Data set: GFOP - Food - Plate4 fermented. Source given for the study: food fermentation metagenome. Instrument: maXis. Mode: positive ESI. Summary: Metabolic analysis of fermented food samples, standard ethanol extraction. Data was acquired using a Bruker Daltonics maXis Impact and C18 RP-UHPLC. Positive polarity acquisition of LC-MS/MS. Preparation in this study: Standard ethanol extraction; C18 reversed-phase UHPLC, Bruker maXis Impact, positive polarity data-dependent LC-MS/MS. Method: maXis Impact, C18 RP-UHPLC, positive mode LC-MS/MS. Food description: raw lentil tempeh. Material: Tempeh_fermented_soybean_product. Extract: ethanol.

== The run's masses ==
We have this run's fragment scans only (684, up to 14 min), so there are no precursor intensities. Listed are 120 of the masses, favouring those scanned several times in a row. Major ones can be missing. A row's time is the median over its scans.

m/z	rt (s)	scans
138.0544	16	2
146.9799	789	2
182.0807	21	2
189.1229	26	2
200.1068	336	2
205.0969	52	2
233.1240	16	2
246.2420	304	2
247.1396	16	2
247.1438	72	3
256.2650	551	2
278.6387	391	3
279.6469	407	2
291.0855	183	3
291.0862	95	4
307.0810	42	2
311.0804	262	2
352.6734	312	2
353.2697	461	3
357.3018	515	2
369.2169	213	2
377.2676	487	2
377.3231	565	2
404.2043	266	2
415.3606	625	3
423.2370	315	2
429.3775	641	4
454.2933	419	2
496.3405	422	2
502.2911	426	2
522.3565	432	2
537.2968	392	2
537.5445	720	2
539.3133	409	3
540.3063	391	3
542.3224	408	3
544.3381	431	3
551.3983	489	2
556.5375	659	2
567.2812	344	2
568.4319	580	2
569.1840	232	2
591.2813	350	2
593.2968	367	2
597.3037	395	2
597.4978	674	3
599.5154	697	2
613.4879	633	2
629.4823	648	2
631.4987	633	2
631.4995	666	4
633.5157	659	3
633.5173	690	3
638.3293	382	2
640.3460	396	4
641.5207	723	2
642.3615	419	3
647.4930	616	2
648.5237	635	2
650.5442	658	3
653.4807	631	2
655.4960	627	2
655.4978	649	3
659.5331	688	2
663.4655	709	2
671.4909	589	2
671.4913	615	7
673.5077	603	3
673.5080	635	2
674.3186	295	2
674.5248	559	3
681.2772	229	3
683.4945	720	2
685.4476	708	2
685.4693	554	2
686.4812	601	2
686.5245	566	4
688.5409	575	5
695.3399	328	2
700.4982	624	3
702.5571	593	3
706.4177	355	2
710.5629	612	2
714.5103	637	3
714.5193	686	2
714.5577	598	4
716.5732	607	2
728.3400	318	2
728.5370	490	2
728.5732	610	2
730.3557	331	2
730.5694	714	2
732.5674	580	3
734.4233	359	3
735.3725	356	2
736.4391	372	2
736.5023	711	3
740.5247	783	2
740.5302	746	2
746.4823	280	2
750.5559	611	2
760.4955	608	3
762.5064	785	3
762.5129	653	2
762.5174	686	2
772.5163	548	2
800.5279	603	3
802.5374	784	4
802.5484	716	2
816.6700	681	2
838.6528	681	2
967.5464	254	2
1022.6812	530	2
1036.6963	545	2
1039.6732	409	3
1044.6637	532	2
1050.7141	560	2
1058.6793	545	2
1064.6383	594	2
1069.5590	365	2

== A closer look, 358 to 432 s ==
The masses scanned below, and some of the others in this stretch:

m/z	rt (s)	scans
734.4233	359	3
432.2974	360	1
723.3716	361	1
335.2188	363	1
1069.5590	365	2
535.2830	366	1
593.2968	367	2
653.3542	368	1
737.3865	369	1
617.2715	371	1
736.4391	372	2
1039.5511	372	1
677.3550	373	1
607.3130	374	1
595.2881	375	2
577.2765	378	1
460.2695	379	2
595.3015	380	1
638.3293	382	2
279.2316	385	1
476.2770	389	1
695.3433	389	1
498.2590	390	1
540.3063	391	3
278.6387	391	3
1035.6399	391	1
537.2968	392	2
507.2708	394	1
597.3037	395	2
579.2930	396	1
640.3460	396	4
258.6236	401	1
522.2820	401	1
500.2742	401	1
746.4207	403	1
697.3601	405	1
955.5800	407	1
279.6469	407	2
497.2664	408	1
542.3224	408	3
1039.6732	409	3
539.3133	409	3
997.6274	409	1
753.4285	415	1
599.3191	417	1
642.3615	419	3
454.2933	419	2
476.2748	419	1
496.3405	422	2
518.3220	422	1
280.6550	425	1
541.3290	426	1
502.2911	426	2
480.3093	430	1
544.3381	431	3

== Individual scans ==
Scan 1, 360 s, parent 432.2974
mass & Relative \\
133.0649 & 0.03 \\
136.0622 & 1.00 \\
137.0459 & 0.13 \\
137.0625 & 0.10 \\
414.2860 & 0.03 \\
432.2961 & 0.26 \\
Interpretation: C23H38N5O3+; most likely C23H37N5O3 as [M+H]+. No structure assigned. Confidence 0.92.
Possible structures for C23H37N5O3 [M+H]+ (probability): O=C(O)CCCCCCCCCCCCCCCCC(=O)Nc1ncnc2nc[nH]c12 (in silico): 0.15 | something else: 0.85
Peak formulas, by exact mass: 136.0622 C5H6N5+ | 137.0459 C5H5N4O+ | 432.2961 precursor

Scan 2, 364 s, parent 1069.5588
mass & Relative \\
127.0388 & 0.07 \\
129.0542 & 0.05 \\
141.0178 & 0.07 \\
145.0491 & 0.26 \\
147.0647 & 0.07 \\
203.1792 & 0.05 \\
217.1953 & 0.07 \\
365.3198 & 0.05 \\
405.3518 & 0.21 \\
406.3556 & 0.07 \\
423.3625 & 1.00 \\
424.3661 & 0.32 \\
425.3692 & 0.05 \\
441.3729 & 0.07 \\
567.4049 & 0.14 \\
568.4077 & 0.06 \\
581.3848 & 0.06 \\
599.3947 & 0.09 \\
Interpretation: [M+H]+ of C54H84O21; probably Soyasaponin bg, CC1=C(O)C(=O)CC(OC2CC(C)(C)CC3C4=CCC5C6(C)CCC(OC7OC(C(=O)O)C(O)C(O)C7OC7OC(CO)C(O)C(O)C7OC7OC(C)C(O)C(O)C7O)C(C)(CO)C6CCC5(C)C4(C)CCC23C)O1 or a near isomer. Confidence 0.72.
Peak formulas, by exact mass: 127.0388 C6H7O3+ | 129.0542 C6H9O3+ | 141.0178 C6H5O4+ | 145.0491 C6H9O4+ | 147.0647 C6H11O4+ | 203.1792 C15H23+ | 217.1953 C16H25+ | 365.3198 C27H41+ | 405.3518 C30H45+ | 423.3625 C30H47O+ | 441.3729 C30H49O2+

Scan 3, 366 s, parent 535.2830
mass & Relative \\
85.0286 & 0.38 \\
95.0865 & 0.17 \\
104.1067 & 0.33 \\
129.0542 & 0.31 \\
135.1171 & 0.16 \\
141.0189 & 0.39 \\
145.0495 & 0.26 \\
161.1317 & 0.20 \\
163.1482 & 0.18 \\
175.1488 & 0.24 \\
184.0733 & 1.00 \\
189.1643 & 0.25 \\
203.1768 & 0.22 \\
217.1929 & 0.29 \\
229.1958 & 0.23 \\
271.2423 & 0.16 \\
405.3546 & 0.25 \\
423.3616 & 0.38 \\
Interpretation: Small ions: 104.1067 C5H14NO+, 95.0865 C7H11+. Commonly read as 104.1067 (choline), though other structures fit.

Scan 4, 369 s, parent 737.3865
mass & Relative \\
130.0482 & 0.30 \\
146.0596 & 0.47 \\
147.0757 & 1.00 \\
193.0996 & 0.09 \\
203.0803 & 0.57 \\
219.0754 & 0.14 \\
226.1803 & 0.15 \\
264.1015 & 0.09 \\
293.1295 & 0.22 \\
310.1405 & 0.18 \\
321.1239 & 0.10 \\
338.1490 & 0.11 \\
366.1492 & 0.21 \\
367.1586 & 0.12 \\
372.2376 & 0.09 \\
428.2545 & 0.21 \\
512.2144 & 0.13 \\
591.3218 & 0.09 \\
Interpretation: Ranked ion formulas (unconfirmed): C37H57N2O13+, score 0.17.

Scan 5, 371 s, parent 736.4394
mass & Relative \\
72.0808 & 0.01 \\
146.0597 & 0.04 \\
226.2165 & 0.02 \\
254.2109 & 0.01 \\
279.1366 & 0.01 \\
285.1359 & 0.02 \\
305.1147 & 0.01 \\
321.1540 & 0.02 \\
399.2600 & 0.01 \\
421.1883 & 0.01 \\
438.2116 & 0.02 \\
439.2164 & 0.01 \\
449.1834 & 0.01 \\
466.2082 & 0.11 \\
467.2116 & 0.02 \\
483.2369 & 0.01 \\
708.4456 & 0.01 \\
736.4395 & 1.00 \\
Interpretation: Small ions: 72.0808 C4H10N+. Ranked ion formulas (unconfirmed): C36H67NO12P+, score 0.21.

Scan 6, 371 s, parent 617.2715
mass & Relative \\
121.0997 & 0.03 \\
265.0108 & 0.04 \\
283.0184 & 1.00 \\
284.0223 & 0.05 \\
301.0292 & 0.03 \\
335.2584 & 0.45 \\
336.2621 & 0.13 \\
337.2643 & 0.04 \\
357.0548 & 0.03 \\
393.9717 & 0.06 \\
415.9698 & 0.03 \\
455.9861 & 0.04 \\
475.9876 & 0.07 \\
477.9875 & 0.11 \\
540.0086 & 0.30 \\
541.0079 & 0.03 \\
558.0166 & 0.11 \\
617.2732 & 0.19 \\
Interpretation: C27H47NaO12P+; most likely C27H47O12P as [M+Na]+. No structure assigned. Confidence 0.97. Likely class: Glycerophospholipids.

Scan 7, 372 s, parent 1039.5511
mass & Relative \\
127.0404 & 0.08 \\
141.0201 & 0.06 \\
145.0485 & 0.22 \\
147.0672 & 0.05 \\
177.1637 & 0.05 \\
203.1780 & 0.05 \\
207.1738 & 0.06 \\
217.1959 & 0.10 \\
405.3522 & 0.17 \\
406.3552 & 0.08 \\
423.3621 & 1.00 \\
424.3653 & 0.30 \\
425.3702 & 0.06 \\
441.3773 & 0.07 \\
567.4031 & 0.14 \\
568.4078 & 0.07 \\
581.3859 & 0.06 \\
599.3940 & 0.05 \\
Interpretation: [M+H]+ of C53H82O20; probably 3-Rha(1-2)Ara(1-2)GluA-22-DDMP Soyasaponenol B (NMR), CC1=C(O)C(=O)CC(OC2CC(C)(C)CC3C4=CCC5C6(C)CCC(OC7OC(C(=O)O)C(O)C(O)C7OC7OCC(O)C(O)C7OC7OC(C)C(O)C(O)C7O)C(C)(CO)C6CCC5(C)C4(C)CCC23C)O1 or a near isomer. Confidence 0.80. Likely class: Organooxygen compounds.
Peak formulas, by exact mass: 127.0404 C6H7O3+ | 145.0485 C6H9O4+ | 177.1637 C13H21+ | 203.1780 C15H23+ | 207.1738 C14H23O+ | 217.1959 C16H25+ | 423.3621 C30H47O+ | 441.3773 C30H49O2+

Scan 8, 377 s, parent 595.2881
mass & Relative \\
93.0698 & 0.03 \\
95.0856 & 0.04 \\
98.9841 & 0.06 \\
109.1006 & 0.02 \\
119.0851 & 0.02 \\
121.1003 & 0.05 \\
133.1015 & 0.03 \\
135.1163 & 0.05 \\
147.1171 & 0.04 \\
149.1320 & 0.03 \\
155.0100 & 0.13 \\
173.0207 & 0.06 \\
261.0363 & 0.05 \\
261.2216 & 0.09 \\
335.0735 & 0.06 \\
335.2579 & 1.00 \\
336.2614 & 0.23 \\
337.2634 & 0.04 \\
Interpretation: Comes out with scan 6, and the two masses fit one molecule, C27H47O12P, as [M+Na]+ there and [M+H]+ here. Likely the lipid LPI 18:3 (C27H47O12P, [M+H]+). Confidence 0.78.
Peak formulas, by exact mass: 95.0856 C7H11+ | 98.9841 H4O4P+ | 121.1003 C9H13+ | 135.1163 C10H15+ | 155.0100 C3H8O5P+ | 173.0207 C3H10O6P+ | 261.2216 C18H29O+ | 335.0735 C9H20O11P+ | 335.2579 C21H35O3+

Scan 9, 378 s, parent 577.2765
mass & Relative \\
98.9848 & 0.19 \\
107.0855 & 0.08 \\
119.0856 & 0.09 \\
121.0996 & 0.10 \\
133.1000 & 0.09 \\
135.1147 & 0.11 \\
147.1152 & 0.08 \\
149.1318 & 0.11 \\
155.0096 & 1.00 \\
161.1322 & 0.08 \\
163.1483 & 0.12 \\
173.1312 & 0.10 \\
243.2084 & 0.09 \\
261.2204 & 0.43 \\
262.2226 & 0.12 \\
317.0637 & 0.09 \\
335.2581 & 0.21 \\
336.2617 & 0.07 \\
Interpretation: Appears at about the same time as scan 8, and together they fit one molecule, C27H47O12P, as [M+H]+ there and [M+H-H2O]+ here. The ion is then C27H46O11P+.
Peak formulas, by exact mass: 98.9848 H4O4P+ | 107.0855 C8H11+ | 119.0856 C9H11+ | 121.0996 C9H13+ | 133.1000 C10H13+ | 147.1152 C11H15+ | 149.1318 C11H17+ | 155.0096 C3H8O5P+ | 161.1322 C12H17+ | 163.1483 C12H19+ | 173.1312 C13H17+ | 243.2084 C18H27+ | 261.2204 C18H29O+ | 335.2581 C21H35O3+

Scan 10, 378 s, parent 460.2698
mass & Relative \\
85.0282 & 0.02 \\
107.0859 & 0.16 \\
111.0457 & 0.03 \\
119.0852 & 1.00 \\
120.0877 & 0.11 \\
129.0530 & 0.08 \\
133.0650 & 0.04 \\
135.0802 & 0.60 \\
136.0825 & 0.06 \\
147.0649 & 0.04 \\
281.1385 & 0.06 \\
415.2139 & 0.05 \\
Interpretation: Small ions: 107.0859 C8H11+. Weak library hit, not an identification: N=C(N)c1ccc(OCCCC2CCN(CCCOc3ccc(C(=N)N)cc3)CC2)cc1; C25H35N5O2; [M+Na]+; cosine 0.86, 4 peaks.

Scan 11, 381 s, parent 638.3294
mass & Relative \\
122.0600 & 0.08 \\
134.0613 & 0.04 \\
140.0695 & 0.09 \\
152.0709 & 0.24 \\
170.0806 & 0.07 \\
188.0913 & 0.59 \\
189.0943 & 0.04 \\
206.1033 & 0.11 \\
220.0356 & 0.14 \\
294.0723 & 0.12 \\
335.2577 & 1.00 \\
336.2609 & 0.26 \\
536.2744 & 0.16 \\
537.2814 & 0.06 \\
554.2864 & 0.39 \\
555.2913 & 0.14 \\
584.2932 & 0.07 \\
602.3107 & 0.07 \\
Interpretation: Tentatively Hexosyl LPE 18:3, CCC=CCC=CCC=CCCCCCCCC(=O)OC(CO)COP(=O)(O)OCCNC1OC(CO)C(O)C(O)C1O or a related isomer (C29H52NO12P, [M+H]+). Confidence 0.57.
Possible structures for C29H52NO12P [M+H]+ (probability): Hexosyl LPE 18:3, CCC=CCC=CCC=CCCCCCCCC(=O)OC(CO)COP(=O)(O)OCCNC1OC(CO)C(O)C(O)C1O: 0.19 | CCC=CCC=CCC=CCCCCCCCC(=O)OCC(O)COP(=O)(O)OCCNCC1(O)OCC(O)C(O)C1O (in silico): 0.07 | CCC=CCC=CCC=CCCCCCCCC(=O)OC(CO)COP(=O)(O)OCCNCC1(O)OCC(O)C(O)C1O (in silico): 0.04 | something else: 0.70
Peak formulas, by exact mass: 122.0600 C7H8NO+ | 140.0695 C7H10NO2+ | 152.0709 C8H10NO2+ | 170.0806 C8H12NO3+ | 188.0913 C8H14NO4+ | 206.1033 C8H16NO5+ | 220.0356 C7H11NO5P+ | 335.2577 C21H35O3+ | 537.2814 C25H46O10P+ | 554.2864 C28H45NO8P+ | 584.2932 C29H47NO9P+ loss of 3 H2O | 602.3107 C29H49NO10P+ loss of 2 H2O

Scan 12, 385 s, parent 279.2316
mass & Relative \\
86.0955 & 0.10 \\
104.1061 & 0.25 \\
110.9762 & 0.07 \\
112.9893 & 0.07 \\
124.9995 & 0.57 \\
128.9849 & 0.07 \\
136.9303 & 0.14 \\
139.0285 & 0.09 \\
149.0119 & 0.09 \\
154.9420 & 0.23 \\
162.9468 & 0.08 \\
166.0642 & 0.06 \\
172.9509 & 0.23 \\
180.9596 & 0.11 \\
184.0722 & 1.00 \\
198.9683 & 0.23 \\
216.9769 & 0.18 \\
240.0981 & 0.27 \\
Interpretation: Small ions: 86.0955 C5H12N+.

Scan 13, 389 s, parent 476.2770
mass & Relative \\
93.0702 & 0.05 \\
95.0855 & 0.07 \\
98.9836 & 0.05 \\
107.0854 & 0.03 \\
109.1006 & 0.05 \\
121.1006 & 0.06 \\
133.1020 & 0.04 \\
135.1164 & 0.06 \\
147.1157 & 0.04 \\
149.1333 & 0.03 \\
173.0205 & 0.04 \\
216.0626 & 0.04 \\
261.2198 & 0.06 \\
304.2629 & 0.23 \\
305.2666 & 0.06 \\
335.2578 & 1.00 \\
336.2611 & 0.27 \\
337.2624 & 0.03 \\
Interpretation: LPE 18:3, C23H42NO7P, [M+H]+; lysophosphatidylethanolamine by its class-specific fragments.
Peak formulas, by exact mass: 93.0702 C7H9+ | 95.0855 C7H11+ | 98.9836 H4O4P+ | 109.1006 C8H13+ | 121.1006 C9H13+ | 135.1164 C10H15+ | 173.0205 C3H10O6P+ | 261.2198 C18H29O+ | 304.2629 C20H34NO+ | 335.2578 C21H35O3+

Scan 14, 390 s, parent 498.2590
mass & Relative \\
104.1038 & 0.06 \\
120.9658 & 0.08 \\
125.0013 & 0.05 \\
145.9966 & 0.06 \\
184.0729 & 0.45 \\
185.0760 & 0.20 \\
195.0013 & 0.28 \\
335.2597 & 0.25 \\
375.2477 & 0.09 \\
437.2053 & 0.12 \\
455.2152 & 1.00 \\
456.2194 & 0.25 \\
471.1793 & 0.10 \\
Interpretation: Elutes with scan 13, and the two masses fit one molecule, C23H42NO7P, as [M+H]+ there and [M+Na]+ here. Tentatively the lipid LPE 18:3 (C23H42NO7P, [M+Na]+). Confidence 0.62.
Peak formulas, by exact mass: 145.9966 C2H6NNaO3P+ | 335.2597 C21H35O3+ | 375.2477 C21H36NaO4+ | 437.2053 C21H35NaO6P+ loss of C2H7NO | 455.2152 C21H37NaO7P+ loss of C2H5N

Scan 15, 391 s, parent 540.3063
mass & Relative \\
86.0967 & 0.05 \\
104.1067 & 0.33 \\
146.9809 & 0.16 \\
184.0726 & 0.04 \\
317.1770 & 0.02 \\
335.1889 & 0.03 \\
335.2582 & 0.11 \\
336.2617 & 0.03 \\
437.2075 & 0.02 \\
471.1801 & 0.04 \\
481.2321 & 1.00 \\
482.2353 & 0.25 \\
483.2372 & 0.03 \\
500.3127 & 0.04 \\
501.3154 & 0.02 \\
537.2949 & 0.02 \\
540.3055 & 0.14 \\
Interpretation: C26H48NNaO7P+; most likely C26H48NO7P as [M+Na]+. No structure assigned. Confidence 0.96. Likely class: Glycerophospholipids.
Peak formulas, by exact mass: 86.0967 C5H12N+ | 104.1067 C5H14NO+ | 146.9809 C2H5NaO4P+ | 481.2321 C23H39NaO7P+ loss of C3H9N

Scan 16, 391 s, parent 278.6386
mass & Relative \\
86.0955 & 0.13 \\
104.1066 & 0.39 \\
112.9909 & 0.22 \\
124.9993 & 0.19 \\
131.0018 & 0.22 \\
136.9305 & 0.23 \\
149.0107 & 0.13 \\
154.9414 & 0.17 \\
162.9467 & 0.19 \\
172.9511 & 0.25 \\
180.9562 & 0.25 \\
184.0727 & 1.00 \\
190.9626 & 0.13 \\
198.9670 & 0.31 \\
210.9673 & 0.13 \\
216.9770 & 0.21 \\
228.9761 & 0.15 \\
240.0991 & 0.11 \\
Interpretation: Not annotated.

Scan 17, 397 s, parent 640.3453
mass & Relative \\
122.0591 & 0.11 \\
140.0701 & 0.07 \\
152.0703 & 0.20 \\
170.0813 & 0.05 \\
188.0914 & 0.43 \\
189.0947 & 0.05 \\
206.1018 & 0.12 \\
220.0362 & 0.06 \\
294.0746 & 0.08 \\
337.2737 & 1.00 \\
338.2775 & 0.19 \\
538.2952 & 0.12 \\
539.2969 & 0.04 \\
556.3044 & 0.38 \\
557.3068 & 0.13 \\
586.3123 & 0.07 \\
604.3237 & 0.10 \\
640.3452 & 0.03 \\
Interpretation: C29H55NO12P+; most likely C29H54NO12P as [M+H]+. No structure assigned. Confidence 0.98. Likely class: Glycerophospholipids.
Possible structures for C29H54NO12P [M+H]+ (probability): CCCCCC=CCC=CCCCCCCCC(=O)OCC(O)COP(=O)(O)OCCNCC1(O)OCC(O)C(O)C1O: 0.44 | CCCCCC=CCC=CCCCCCCCC(=O)OC(CO)COP(=O)(O)OCCNCC1(O)OCC(O)C(O)C1O: 0.27 | Hexosyl LPE 18:2, CCCCCC=CCC=CCCCCCCCC(=O)OC(CO)COP(=O)(O)OCCNC1OC(CO)C(O)C(O)C1O: 0.06 | something else: 0.23
Peak formulas, by exact mass: 122.0591 C7H8NO+ | 140.0701 C7H10NO2+ | 152.0703 C8H10NO2+ | 170.0813 C8H12NO3+ | 188.0914 C8H14NO4+ | 206.1018 C8H16NO5+ | 220.0362 C7H11NO5P+ | 337.2737 C21H37O3+ | 586.3123 C29H49NO9P+ loss of 3 H2O | 604.3237 C29H51NO10P+ loss of 2 H2O | 640.3452 precursor

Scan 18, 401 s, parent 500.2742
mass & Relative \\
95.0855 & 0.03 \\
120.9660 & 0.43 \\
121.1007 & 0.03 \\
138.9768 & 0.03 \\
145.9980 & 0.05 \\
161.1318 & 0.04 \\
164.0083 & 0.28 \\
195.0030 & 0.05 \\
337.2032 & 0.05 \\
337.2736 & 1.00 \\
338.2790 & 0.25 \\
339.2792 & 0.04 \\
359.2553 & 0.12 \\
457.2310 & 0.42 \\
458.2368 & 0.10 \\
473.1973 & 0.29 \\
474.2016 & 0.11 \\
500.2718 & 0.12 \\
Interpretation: [M+Na]+ of LPE 18:2, C23H44NO7P. Confidence 0.91.
Peak formulas, by exact mass: 145.9980 C2H6NNaO3P+ | 164.0083 C2H8NNaO4P+ | 359.2553 C21H36NaO3+ | 457.2310 C21H39NaO7P+ loss of C2H5N | 500.2718 precursor

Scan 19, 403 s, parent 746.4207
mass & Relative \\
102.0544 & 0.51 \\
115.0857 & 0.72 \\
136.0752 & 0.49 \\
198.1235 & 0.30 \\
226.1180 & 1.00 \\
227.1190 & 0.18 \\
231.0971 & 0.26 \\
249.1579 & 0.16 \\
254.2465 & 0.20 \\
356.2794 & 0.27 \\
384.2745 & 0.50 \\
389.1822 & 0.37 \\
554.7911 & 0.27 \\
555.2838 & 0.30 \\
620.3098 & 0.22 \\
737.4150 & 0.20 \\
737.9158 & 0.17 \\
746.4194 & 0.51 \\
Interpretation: Small ions: 115.0857 C5H11N2O+, 102.0544 C4H8NO2+.

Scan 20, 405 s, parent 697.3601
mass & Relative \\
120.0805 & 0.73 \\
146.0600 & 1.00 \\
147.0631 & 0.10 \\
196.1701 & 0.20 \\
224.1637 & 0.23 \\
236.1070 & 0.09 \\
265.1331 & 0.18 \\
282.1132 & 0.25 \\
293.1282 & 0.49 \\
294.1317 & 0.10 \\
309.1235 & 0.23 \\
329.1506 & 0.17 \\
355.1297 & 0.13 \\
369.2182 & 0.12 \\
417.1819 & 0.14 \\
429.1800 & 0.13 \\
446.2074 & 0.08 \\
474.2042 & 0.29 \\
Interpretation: Tentative composition C40H49N4O7+. Confidence 0.65.
Peak formulas, by exact mass: 120.0805 C8H10N+ | 146.0600 C9H8NO+ | 196.1701 C12H22NO+ | 224.1637 C13H22NO2+ | 236.1070 C16H14NO+ | 265.1331 C17H17N2O+ | 282.1132 C17H16NO3+ | 293.1282 C18H17N2O2+

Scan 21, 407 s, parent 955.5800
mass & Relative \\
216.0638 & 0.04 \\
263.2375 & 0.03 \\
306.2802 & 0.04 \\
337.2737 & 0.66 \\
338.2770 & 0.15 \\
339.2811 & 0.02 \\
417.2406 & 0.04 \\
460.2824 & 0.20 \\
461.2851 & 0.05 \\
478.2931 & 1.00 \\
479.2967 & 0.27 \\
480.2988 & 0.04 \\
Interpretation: Tentative composition C46H89N2O14P2+. Confidence 0.82. Likely class: Glycerophospholipids.
Peak formulas, by exact mass: 306.2802 C20H36NO+

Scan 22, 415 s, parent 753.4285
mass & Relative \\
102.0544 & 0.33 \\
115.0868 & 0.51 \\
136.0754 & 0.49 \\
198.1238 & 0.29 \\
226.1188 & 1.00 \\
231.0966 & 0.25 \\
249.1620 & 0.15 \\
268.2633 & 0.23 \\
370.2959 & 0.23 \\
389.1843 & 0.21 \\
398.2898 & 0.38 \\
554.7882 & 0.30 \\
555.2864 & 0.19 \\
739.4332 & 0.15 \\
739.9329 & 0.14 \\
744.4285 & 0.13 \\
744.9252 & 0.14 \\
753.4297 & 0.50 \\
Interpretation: Small ions: 115.0868 C5H11N2O+, 102.0544 C4H8NO2+.

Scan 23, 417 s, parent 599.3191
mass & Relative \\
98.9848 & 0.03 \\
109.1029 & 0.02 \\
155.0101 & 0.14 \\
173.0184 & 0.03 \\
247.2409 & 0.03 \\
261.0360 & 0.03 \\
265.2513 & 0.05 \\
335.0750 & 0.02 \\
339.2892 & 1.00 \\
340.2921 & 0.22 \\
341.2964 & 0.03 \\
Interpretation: C27H52O12P+; most likely C27H51O12P as [M+H]+. No structure assigned. Confidence 0.99. Likely class: Glycerophospholipids.
Peak formulas, by exact mass: 155.0101 C3H8O5P+ | 265.2513 C18H33O+ | 339.2892 C21H39O3+

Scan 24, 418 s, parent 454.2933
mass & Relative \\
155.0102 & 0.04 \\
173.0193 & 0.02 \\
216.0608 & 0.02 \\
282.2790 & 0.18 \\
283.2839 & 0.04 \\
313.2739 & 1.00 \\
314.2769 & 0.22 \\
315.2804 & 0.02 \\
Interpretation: LPE 16:0, C21H44NO7P, [M+H]+; lysophosphatidylethanolamine by its class-specific fragments.
Peak formulas, by exact mass: 282.2790 C18H36NO+ | 313.2739 C19H37O3+

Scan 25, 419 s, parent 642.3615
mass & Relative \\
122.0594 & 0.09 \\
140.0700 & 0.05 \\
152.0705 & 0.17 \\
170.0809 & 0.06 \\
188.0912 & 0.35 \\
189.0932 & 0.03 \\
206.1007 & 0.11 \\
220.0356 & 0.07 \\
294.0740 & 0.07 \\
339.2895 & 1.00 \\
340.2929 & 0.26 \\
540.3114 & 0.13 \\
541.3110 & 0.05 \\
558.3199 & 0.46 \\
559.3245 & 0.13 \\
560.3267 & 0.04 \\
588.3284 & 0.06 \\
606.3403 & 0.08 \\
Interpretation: Ranked ion formulas (unconfirmed): C29H57NO12P+, score 0.47; C36H52NO9+, score 0.46.

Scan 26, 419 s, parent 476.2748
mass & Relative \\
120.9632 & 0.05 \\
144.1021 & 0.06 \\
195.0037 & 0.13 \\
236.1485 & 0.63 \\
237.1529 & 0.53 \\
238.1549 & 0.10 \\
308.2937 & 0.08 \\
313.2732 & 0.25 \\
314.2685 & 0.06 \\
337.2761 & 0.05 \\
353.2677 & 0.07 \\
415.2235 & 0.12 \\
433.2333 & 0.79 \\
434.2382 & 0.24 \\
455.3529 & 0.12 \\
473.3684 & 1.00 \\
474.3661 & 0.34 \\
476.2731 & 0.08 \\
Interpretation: Comes out with scan 24, and the two masses fit one molecule, C21H44NO7P, as [M+H]+ there and [M+Na]+ here. So this ion is probably C21H44NNaO7P+.

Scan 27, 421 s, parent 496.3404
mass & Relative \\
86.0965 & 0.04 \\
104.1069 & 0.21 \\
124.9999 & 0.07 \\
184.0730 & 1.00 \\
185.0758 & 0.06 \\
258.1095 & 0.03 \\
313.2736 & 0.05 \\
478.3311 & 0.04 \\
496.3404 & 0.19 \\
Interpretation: [M+H]+ of LPC 16:0, C24H50NO7P (rule-based lipid annotation).
Peak formulas, by exact mass: 86.0965 C5H12N+ | 104.1069 C5H14NO+ | 124.9999 C2H6O4P+ | 184.0730 C5H15NO4P+ | 313.2736 C19H37O3+ | 496.3404 precursor

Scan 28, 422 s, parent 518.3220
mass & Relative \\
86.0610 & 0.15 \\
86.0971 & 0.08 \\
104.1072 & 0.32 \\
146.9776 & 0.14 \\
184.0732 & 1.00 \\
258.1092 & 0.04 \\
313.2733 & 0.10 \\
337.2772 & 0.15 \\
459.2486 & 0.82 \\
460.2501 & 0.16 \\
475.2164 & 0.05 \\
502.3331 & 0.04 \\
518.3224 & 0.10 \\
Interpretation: Comes out with scan 27, and the two masses fit one molecule, C24H50NO7P, as [M+H]+ there and [M+Na]+ here. So this ion is probably C24H50NNaO7P+.
Peak formulas, by exact mass: 86.0610 C4H8NO+ | 86.0971 C5H12N+ | 104.1072 C5H14NO+ | 313.2733 C19H37O3+ | 337.2772 C21H37O3+ | 459.2486 C21H41NaO7P+ loss of C3H9N | 518.3224 precursor

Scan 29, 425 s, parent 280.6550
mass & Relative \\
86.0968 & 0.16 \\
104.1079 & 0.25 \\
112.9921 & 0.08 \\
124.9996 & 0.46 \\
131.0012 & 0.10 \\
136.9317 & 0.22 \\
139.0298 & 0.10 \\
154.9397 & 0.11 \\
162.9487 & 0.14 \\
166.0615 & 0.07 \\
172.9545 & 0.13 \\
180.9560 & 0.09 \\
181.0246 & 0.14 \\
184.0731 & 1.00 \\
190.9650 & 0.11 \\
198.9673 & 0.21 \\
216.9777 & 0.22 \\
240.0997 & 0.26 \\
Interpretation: Not annotated.

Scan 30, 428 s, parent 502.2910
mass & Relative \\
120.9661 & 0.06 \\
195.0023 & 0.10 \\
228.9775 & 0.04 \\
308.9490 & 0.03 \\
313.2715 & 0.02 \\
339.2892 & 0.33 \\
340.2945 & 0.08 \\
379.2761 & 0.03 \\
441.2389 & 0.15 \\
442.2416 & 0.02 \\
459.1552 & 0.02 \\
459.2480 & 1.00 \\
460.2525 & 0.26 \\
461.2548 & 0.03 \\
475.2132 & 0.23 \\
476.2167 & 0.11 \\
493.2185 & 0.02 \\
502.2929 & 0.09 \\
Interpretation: Level 3: C23H46NO7P | [M+Na]+ | LPE 18:1 or isomer.
Peak formulas, by exact mass: 195.0023 C3H9NaO6P+ | 441.2389 C21H39NaO6P+ loss of C2H7NO | 459.2480 C21H41NaO7P+ loss of C2H5N | 502.2929 precursor

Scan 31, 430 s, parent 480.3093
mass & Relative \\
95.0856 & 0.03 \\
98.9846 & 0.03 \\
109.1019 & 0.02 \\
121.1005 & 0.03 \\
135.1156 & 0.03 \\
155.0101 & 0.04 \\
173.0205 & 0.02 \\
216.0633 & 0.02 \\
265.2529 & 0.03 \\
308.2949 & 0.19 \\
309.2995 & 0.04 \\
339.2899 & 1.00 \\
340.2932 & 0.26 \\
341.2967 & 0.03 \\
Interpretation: Elutes with scan 30, and together they fit one molecule, C23H46NO7P, as [M+Na]+ there and [M+H]+ here. Level 3: LPE 18:1 | C23H46NO7P | [M+H]+.
Peak formulas, by exact mass: 308.2949 C20H38NO+ | 339.2899 C21H39O3+

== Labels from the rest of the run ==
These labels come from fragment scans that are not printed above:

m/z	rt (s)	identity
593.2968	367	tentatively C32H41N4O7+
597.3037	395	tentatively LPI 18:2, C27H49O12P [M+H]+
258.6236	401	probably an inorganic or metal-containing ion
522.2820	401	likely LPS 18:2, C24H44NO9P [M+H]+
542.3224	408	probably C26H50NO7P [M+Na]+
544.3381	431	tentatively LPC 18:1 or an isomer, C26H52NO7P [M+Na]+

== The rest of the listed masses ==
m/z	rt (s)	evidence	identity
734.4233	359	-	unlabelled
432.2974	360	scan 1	probably C23H37N5O3 [M+H]+
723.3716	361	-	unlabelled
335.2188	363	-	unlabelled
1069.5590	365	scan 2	likely Soyasaponin bg or an isomer, C54H84O21 [M+H]+
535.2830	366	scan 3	unlabelled
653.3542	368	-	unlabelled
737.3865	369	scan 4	unlabelled
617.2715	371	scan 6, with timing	probably [M+Na]+ of the molecule that gives 595.2881 (likely LPI 18:3)
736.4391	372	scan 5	unlabelled
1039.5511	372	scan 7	likely 3-Rha(1-2)Ara(1-2)GluA-22-DDMP Soyasaponenol B (NMR) or an isomer, C53H82O20 [M+H]+
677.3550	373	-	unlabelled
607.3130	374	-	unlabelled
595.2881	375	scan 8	likely LPI 18:3, C27H47O12P [M+H]+
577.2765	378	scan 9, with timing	probably [M+H-H2O]+ of the molecule that gives 595.2881 (likely LPI 18:3)
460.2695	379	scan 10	unlabelled
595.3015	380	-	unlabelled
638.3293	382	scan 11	tentatively Hexosyl LPE 18:3 or an isomer, C29H52NO12P [M+H]+
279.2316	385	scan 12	unlabelled
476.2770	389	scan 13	LPE 18:3, C23H42NO7P [M+H]+
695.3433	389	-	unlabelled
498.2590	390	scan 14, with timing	probably [M+Na]+ of the molecule that gives 476.2770 (LPE 18:3)
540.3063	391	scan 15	probably C26H48NO7P [M+Na]+
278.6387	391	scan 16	unlabelled
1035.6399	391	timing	probably [2M+H]+ of the molecule that gives 540.3063 (C26H48NO7P)
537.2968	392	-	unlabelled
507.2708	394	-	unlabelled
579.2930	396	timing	probably [M+H-H2O]+ of the molecule that gives 597.3037 (tentatively LPI 18:2)
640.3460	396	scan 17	probably C29H54NO12P [M+H]+
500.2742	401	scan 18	LPE 18:2, C23H44NO7P [M+Na]+
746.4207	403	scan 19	unlabelled
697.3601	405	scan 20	tentatively C40H49N4O7+
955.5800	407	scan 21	tentatively C46H89N2O14P2+
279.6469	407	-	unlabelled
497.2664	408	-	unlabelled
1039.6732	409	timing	probably [2M+H]+ of the molecule that gives 542.3224 (C26H50NO7P)
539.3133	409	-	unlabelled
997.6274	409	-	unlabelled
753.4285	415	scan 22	unlabelled
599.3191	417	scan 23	probably C27H51O12P [M+H]+
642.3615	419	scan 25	unlabelled
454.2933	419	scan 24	LPE 16:0, C21H44NO7P [M+H]+
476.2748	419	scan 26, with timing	probably [M+Na]+ of the molecule that gives 454.2933 (LPE 16:0)
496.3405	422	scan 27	LPC 16:0, C24H50NO7P [M+H]+
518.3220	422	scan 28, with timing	probably [M+Na]+ of the molecule that gives 496.3405 (LPC 16:0)
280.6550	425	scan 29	unlabelled
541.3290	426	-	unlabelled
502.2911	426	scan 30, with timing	probably [M+Na]+ of the molecule that gives 480.3093 (LPE 18:1)
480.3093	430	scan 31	LPE 18:1, C23H46NO7P [M+H]+

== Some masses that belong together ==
- At 375 s, 3 masses probably come from one molecule, likely LPI 18:3 (C27H47O12P): 595.2881 [M+H]+, 617.2715 [M+Na]+ and 577.2765 [M+H-H2O]+.
- At 389 s, 2 masses probably come from one molecule, LPE 18:3 (C23H42NO7P): 476.2770 [M+H]+ and 498.2590 [M+Na]+.
- At 391 s, 2 masses probably come from one molecule, C26H48NO7P: 540.3063 [M+Na]+ and 1035.6399 [2M+H]+.
- At 395 s, 2 masses probably come from one molecule, tentatively LPI 18:2 (C27H49O12P): 597.3037 [M+H]+ and 579.2930 [M+H-H2O]+.
- At 408 s, 2 masses probably come from one molecule, C26H50NO7P: 542.3224 [M+Na]+ and 1039.6732 [2M+H]+.
- At 419 s, 2 masses probably come from one molecule, LPE 16:0 (C21H44NO7P): 454.2933 [M+H]+ and 476.2748 [M+Na]+.
- At 422 s, 2 masses probably come from one molecule, LPC 16:0 (C24H50NO7P): 496.3405 [M+H]+ and 518.3220 [M+Na]+.
- At 430 s, 2 masses probably come from one molecule, LPE 18:1 (C23H46NO7P): 480.3093 [M+H]+ and 502.2911 [M+Na]+.